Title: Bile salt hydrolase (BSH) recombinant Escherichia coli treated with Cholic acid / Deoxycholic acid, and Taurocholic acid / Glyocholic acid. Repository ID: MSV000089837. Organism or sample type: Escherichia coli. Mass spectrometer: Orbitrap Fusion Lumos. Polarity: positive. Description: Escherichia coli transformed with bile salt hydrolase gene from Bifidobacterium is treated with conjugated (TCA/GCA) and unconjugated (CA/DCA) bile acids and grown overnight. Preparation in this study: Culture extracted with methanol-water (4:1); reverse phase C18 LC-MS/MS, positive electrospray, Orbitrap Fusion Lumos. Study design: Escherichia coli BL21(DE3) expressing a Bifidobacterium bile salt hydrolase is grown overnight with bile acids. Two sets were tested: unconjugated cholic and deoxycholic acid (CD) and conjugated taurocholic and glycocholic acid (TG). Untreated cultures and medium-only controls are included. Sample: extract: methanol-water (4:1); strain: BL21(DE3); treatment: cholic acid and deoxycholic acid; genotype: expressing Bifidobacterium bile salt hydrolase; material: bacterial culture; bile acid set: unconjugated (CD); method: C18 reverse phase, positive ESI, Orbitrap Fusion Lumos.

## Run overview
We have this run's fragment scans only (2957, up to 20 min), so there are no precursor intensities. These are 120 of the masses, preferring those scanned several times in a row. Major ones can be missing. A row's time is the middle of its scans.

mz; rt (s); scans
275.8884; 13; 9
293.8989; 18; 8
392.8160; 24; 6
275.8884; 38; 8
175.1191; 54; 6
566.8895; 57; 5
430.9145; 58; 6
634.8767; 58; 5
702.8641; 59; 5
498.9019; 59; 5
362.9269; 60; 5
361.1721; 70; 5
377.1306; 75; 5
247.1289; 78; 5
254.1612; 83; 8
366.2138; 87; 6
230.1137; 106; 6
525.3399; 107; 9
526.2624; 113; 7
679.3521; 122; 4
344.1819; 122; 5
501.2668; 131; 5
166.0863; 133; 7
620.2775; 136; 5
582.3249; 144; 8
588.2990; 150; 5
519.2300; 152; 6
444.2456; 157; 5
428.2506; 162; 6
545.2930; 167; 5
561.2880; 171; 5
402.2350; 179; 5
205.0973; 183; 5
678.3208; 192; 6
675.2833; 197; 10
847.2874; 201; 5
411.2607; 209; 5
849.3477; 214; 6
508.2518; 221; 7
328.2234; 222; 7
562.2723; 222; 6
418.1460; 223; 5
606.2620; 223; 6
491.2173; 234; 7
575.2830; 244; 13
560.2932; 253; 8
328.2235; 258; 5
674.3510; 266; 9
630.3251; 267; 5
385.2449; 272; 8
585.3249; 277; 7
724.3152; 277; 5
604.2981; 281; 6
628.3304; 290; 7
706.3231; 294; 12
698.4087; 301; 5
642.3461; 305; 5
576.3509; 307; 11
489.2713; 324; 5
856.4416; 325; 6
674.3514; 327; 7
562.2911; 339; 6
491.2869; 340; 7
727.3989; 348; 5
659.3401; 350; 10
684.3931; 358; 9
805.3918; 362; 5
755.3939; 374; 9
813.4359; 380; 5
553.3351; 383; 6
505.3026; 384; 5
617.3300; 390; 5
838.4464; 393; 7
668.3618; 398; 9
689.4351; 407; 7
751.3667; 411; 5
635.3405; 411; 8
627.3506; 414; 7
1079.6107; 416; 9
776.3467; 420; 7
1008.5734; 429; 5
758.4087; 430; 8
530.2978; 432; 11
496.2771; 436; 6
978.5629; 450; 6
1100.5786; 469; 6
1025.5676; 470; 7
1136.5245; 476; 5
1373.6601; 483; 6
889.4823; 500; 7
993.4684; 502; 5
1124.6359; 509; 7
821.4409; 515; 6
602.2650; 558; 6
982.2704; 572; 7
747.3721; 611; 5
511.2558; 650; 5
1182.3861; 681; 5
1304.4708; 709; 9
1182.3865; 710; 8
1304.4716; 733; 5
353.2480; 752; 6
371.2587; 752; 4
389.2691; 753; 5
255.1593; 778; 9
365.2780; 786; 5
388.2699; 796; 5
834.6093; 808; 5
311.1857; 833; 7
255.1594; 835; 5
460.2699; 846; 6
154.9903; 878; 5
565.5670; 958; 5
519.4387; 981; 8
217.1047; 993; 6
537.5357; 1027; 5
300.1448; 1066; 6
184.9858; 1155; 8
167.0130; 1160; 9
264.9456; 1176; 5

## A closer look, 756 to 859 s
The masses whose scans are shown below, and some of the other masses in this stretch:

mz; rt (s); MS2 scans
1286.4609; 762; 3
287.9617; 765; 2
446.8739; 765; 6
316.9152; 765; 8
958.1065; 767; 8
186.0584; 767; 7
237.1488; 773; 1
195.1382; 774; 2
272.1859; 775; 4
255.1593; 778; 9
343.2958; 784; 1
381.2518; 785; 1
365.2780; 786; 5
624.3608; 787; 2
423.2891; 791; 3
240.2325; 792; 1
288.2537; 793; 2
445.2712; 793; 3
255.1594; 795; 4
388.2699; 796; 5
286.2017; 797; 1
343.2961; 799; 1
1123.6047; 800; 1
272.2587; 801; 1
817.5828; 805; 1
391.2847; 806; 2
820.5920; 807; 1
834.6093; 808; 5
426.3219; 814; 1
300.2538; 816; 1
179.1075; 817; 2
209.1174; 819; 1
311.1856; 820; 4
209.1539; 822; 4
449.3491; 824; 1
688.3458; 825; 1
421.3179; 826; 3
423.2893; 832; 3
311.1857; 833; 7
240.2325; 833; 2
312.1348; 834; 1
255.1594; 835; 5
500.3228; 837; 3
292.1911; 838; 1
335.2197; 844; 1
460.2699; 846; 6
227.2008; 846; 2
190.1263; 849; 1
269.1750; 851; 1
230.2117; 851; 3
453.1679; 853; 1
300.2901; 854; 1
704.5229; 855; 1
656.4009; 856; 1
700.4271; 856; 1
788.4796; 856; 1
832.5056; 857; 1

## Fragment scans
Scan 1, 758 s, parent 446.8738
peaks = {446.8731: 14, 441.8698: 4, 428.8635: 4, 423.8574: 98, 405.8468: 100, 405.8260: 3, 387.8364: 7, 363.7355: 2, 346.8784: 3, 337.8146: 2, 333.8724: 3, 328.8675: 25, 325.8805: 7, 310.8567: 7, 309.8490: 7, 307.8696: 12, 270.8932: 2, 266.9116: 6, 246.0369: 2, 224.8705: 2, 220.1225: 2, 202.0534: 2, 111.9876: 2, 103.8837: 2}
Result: Reads as inorganic or metal-containing ion. Estimated probability 0.80.

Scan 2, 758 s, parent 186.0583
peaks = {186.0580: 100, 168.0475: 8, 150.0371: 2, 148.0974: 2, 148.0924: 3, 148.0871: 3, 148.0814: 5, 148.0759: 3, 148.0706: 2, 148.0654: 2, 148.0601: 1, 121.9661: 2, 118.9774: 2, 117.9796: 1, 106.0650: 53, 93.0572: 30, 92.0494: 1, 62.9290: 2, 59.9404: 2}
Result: Precursor loses H2O to 168.0475. Fragment formulas: 168.0475 C8H10NOS+, 106.0650 C7H8N+. Ion C8H12NO2S+, likely [M+H]+ of C8H11NO2S; structure open. Estimated probability 0.79. Likely class: Pyridines and derivatives.

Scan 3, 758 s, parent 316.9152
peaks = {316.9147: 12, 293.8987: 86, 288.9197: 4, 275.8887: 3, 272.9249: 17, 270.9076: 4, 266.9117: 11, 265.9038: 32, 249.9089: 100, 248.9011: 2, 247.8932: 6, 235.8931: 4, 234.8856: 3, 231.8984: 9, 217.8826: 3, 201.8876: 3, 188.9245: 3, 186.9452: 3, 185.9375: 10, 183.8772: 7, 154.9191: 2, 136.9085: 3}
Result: Reads as inorganic or metal-containing ion. Estimated probability 0.80.

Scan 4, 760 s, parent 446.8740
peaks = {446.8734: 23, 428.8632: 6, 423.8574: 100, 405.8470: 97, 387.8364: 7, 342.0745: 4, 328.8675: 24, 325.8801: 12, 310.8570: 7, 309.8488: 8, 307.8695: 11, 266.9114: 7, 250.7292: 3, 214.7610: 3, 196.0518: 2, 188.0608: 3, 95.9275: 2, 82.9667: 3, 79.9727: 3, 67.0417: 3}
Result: Reads as inorganic or metal-containing ion. Estimated probability 0.80.

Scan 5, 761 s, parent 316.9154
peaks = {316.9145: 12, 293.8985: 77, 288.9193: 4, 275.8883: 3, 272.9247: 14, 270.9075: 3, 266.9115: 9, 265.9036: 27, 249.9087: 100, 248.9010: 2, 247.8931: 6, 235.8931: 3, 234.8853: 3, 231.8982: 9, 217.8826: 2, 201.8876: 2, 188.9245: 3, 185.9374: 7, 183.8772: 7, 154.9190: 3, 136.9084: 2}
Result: Reads as inorganic or metal-containing ion. Estimated probability 0.80.

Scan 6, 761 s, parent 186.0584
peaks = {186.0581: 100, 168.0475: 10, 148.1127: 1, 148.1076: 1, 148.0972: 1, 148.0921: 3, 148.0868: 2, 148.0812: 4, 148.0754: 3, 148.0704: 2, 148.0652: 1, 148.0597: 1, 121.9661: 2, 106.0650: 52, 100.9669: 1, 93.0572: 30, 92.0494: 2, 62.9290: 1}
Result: Precursor loses H2O to 168.0475. Assigned product ions: 168.0475 C8H10NOS+, 106.0650 C7H8N+. Ion C8H12NO2S+, likely [M+H]+ of C8H11NO2S; structure open. Estimated probability 0.79.

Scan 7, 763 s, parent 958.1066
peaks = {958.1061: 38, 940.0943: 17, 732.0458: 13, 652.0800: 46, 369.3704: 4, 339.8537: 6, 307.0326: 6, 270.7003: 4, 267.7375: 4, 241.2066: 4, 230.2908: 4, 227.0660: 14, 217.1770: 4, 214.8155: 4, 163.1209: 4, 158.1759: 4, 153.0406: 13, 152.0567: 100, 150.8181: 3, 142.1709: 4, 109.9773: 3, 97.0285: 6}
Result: Precursor loses H2O to 940.0943. Fragment formulas: 940.0943 C28H33N9O22P3+, 152.0567 C5H6N5O+. Ion C28H35N9O23P3+, likely [M]+ of C28H35N9O23P3; structure open. Estimated probability 0.80.

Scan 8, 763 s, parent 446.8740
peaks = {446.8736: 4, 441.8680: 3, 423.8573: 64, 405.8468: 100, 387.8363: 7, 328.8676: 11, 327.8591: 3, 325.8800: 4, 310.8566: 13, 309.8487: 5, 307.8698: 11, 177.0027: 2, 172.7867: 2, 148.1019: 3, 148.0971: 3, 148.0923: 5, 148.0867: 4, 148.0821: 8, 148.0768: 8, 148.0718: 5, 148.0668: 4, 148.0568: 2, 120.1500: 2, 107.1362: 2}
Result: Reads as inorganic or metal-containing ion. Estimated probability 0.80.

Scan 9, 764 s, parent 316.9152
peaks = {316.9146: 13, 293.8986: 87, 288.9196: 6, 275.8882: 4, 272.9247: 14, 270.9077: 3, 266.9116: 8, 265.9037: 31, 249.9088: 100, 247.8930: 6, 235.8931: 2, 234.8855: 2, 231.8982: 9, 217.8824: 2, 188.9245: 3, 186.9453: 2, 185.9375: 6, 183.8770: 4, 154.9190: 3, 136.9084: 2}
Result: Reads as inorganic or metal-containing ion. Estimated probability 0.80.

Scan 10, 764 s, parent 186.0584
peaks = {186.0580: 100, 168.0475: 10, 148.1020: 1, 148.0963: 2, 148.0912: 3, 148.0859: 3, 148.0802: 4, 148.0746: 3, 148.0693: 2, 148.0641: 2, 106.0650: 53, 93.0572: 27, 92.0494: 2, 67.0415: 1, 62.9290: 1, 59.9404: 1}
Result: Precursor loses H2O to 168.0475. Fragments: 168.0475 C8H10NOS+, 106.0650 C7H8N+. Ion C8H12NO2S+, likely [M+H]+ of C8H11NO2S; structure open. Estimated probability 0.79. Likely class: Pyridines and derivatives.

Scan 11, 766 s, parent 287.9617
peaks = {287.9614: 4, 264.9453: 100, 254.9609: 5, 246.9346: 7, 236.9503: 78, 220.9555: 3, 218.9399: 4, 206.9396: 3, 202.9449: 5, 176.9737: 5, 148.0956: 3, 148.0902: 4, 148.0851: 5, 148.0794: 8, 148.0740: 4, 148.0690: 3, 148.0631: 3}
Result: Reads as inorganic or metal-containing ion. Estimated probability 0.80.

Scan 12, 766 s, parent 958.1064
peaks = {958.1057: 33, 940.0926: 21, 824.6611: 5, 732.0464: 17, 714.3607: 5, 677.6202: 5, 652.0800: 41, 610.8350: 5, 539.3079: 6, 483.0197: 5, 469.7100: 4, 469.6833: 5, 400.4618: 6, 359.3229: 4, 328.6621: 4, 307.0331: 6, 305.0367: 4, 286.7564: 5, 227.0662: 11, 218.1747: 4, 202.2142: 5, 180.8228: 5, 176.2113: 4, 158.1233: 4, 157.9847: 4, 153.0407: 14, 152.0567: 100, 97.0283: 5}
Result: Precursor loses H2O to 940.0926. Assigned ions: 940.0926 C28H33N9O22P3+, 153.0407 C5H5N4O2+, 152.0567 C5H6N5O+. Ion C28H35N9O23P3+, likely [M]+ of C28H35N9O23P3; structure open. Estimated probability 0.78.

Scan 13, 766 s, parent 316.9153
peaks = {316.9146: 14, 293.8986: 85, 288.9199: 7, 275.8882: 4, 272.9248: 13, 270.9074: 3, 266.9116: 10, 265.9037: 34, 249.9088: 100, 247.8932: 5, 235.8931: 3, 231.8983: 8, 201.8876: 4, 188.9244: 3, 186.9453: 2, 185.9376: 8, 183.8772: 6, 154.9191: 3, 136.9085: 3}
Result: Reads as inorganic or metal-containing ion. Estimated probability 0.80.

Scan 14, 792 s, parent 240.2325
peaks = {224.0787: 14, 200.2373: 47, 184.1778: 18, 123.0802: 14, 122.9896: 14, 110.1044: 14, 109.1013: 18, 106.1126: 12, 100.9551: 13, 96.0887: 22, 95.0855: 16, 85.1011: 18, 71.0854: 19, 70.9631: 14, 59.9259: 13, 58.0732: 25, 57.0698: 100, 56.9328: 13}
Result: Assigned ions: 123.0802 C8H11O+, 109.1013 C8H13+, 95.0855 C7H11+, 85.1011 C6H13+, 71.0854 C5H11+, 57.0698 C4H9+. Ion formula probably C15H30NO+. Estimated probability 0.79.

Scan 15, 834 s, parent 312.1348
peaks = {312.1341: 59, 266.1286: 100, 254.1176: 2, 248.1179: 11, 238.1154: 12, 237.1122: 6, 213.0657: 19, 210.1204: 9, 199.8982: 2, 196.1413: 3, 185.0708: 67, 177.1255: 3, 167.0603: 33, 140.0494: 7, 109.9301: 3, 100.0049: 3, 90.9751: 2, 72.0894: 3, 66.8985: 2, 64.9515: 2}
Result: Ion C17H18N3O3+, likely [M+H]+ of C17H17N3O3; structure open. Estimated probability 0.97.
Candidates for C17H17N3O3 [M+H]+, with the chance of each: CC(C)C(NC(=O)c1cc2c(cn1)[nH]c1ccccc12)C(=O)O, p=0.31; CC(C)C(NC(=O)c1nccc2c1[nH]c1ccccc12)C(=O)O (in silico), p=0.09; something else, p=0.60

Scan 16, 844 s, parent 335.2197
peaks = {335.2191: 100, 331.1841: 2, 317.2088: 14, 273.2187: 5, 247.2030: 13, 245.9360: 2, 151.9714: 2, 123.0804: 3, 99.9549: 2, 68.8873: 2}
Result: Assigned ions: 317.2088 C18H30NaO3+, 273.2187 C17H30NaO+, 247.2030 C15H28NaO+. Ion C18H32NaO4+, likely [M+Na]+ of C18H32O4; structure open. Estimated probability 0.95.

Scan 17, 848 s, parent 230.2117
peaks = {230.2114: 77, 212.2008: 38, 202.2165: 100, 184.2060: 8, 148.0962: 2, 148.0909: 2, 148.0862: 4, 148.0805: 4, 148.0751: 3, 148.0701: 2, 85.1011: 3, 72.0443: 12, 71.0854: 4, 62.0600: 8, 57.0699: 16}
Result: Ion C13H28NO2+, likely [M+H]+ of C13H27NO2; structure open. Estimated probability 0.94.

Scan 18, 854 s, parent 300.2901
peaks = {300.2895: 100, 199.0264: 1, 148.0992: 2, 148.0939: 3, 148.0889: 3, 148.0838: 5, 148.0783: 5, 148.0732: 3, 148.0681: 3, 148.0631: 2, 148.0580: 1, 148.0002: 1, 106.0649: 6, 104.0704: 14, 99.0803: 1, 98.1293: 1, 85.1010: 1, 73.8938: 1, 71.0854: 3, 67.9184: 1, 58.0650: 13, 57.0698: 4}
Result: Ion formula C18H38NO2+; adduct and structure open. Estimated probability 1.00.

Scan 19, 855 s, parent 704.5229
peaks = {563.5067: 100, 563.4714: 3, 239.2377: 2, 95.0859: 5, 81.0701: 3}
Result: Ion formula C38H75NO8P+; adduct and structure open.

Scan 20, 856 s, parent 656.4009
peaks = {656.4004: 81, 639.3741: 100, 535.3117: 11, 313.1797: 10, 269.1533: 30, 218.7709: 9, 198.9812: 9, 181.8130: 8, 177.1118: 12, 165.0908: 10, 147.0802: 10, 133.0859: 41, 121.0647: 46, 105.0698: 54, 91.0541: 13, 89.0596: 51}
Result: Assigned product ions: 639.3741 C34H55O11+, 105.0698 C8H9+. Ion C34H58NO11+, likely [M+NH4]+ of C34H54O11; structure open. Estimated probability 0.94.
Candidates for C34H54O11 [M+NH4]+, with the chance of each: CC(c1ccccc1)c1ccc(OCCOCCOCCOCCOCCOCCOCCOCCOCCOCCO)cc1 (in silico), p=0.11; something else, p=0.89

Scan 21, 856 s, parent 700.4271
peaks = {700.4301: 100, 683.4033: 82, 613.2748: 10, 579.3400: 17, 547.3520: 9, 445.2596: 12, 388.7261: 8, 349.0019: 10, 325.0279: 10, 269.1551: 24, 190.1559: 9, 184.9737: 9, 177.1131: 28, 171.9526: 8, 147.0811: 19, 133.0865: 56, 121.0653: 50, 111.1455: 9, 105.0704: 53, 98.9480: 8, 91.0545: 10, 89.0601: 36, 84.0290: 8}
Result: Small ions: 91.0545 C7H7+, 89.0601 C4H9O2+.

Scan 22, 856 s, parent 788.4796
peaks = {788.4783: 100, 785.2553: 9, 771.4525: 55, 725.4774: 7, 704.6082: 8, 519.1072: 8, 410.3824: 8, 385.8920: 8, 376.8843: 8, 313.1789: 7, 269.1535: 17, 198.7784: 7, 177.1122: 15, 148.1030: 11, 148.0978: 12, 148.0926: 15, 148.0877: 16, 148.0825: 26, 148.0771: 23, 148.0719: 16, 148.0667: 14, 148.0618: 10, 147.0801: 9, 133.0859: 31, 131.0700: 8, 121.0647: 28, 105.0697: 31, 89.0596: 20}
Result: Precursor loses NH3 to 771.4525. Small ions: 147.0801 C10H11O+, 133.0859 C6H13O3+, 121.0647 C8H9O+, 105.0697 C8H9+, 89.0596 C4H9O2+.

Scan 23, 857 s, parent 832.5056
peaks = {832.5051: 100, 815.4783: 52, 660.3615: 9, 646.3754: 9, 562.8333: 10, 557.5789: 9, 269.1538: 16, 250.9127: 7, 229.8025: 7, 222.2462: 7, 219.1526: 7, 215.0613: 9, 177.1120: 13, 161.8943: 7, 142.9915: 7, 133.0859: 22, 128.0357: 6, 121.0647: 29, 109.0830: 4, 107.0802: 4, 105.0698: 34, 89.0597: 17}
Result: Precursor loses NH3 to 815.4783. Small ions: 133.0859 C6H13O3+, 121.0647 C8H9O+, 105.0698 C8H9+, 89.0597 C4H9O2+.

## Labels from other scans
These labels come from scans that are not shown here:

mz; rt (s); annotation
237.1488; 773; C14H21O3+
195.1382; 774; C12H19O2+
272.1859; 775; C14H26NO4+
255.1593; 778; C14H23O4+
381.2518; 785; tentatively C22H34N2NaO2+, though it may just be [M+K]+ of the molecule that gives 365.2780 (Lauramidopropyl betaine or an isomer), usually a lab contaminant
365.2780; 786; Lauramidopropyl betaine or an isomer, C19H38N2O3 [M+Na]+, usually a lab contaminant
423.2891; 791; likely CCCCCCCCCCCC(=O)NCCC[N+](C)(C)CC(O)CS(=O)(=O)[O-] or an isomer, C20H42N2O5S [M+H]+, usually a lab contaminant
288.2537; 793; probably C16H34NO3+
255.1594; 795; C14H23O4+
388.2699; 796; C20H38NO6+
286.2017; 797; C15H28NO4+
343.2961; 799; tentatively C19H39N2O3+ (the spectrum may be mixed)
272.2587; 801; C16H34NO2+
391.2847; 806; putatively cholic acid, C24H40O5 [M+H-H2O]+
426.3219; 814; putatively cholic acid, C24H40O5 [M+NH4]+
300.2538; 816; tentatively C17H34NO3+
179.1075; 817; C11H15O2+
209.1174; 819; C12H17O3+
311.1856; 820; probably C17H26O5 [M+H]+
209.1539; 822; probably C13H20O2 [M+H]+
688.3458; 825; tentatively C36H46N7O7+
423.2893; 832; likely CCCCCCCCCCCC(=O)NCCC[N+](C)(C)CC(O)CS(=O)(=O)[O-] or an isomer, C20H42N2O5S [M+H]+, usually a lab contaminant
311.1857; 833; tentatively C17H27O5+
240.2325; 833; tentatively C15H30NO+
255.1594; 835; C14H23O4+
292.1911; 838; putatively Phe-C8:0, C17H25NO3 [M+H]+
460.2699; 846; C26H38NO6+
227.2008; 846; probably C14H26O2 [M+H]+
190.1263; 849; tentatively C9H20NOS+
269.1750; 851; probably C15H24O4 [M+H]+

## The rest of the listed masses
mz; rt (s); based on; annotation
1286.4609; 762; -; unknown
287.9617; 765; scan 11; probably an inorganic or metal-containing ion
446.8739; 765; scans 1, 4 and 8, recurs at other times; probably an inorganic or metal-containing ion (perhaps background, or a peak's tail)
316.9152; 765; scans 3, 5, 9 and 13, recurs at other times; probably an inorganic or metal-containing ion (perhaps background, or a peak's tail)
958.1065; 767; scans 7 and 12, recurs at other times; probably C28H35N9O23P3 [M]+ (perhaps background, or a peak's tail)
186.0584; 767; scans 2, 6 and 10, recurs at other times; probably C8H11NO2S [M+H]+ (perhaps background, or a peak's tail)
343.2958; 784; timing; probably [M+H]+ of the molecule that gives 365.2780 (Lauramidopropyl betaine or an isomer), usually a lab contaminant
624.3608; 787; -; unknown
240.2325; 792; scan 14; tentatively C15H30NO+
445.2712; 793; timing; probably [M+Na]+ of the molecule that gives 423.2891 (C20H42N2O5S), usually a lab contaminant
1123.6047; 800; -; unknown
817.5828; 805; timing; probably [2M+H]+ of the molecule that gives 391.2847 (putatively cholic acid)
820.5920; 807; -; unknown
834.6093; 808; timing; probably [2M+NH4]+ of the molecule that gives 391.2847 (putatively cholic acid)
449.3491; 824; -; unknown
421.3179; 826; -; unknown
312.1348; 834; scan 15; probably C17H17N3O3 [M+H]+
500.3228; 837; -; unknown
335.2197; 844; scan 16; probably C18H32O4 [M+Na]+
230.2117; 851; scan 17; probably C13H27NO2 [M+H]+
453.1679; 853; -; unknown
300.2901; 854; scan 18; C18H38NO2+
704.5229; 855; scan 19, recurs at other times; probably C38H75NO8P+ (perhaps background, or a peak's tail)
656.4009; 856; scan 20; probably C34H54O11 [M+NH4]+
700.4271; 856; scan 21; unknown
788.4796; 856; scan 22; unknown
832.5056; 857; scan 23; unknown

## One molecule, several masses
- At 786 s, 2 masses probably come from one molecule, Lauramidopropyl betaine or an isomer (C19H38N2O3), usually a lab contaminant: 365.2780 [M+Na]+ and 343.2958 [M+H]+.
- At 791 s, 2 masses probably come from one molecule, likely CCCCCCCCCCCC(=O)NCCC[N+](C)(C)CC(O)CS(=O)(=O)[O-] or an isomer (C20H42N2O5S), usually a lab contaminant: 423.2891 [M+H]+ and 445.2712 [M+Na]+.
- At 806 s, 3 masses probably come from one molecule, putatively cholic acid (C24H40O5): 391.2847 [M+H-H2O]+, 817.5828 [2M+H]+ and 834.6093 [2M+NH4]+.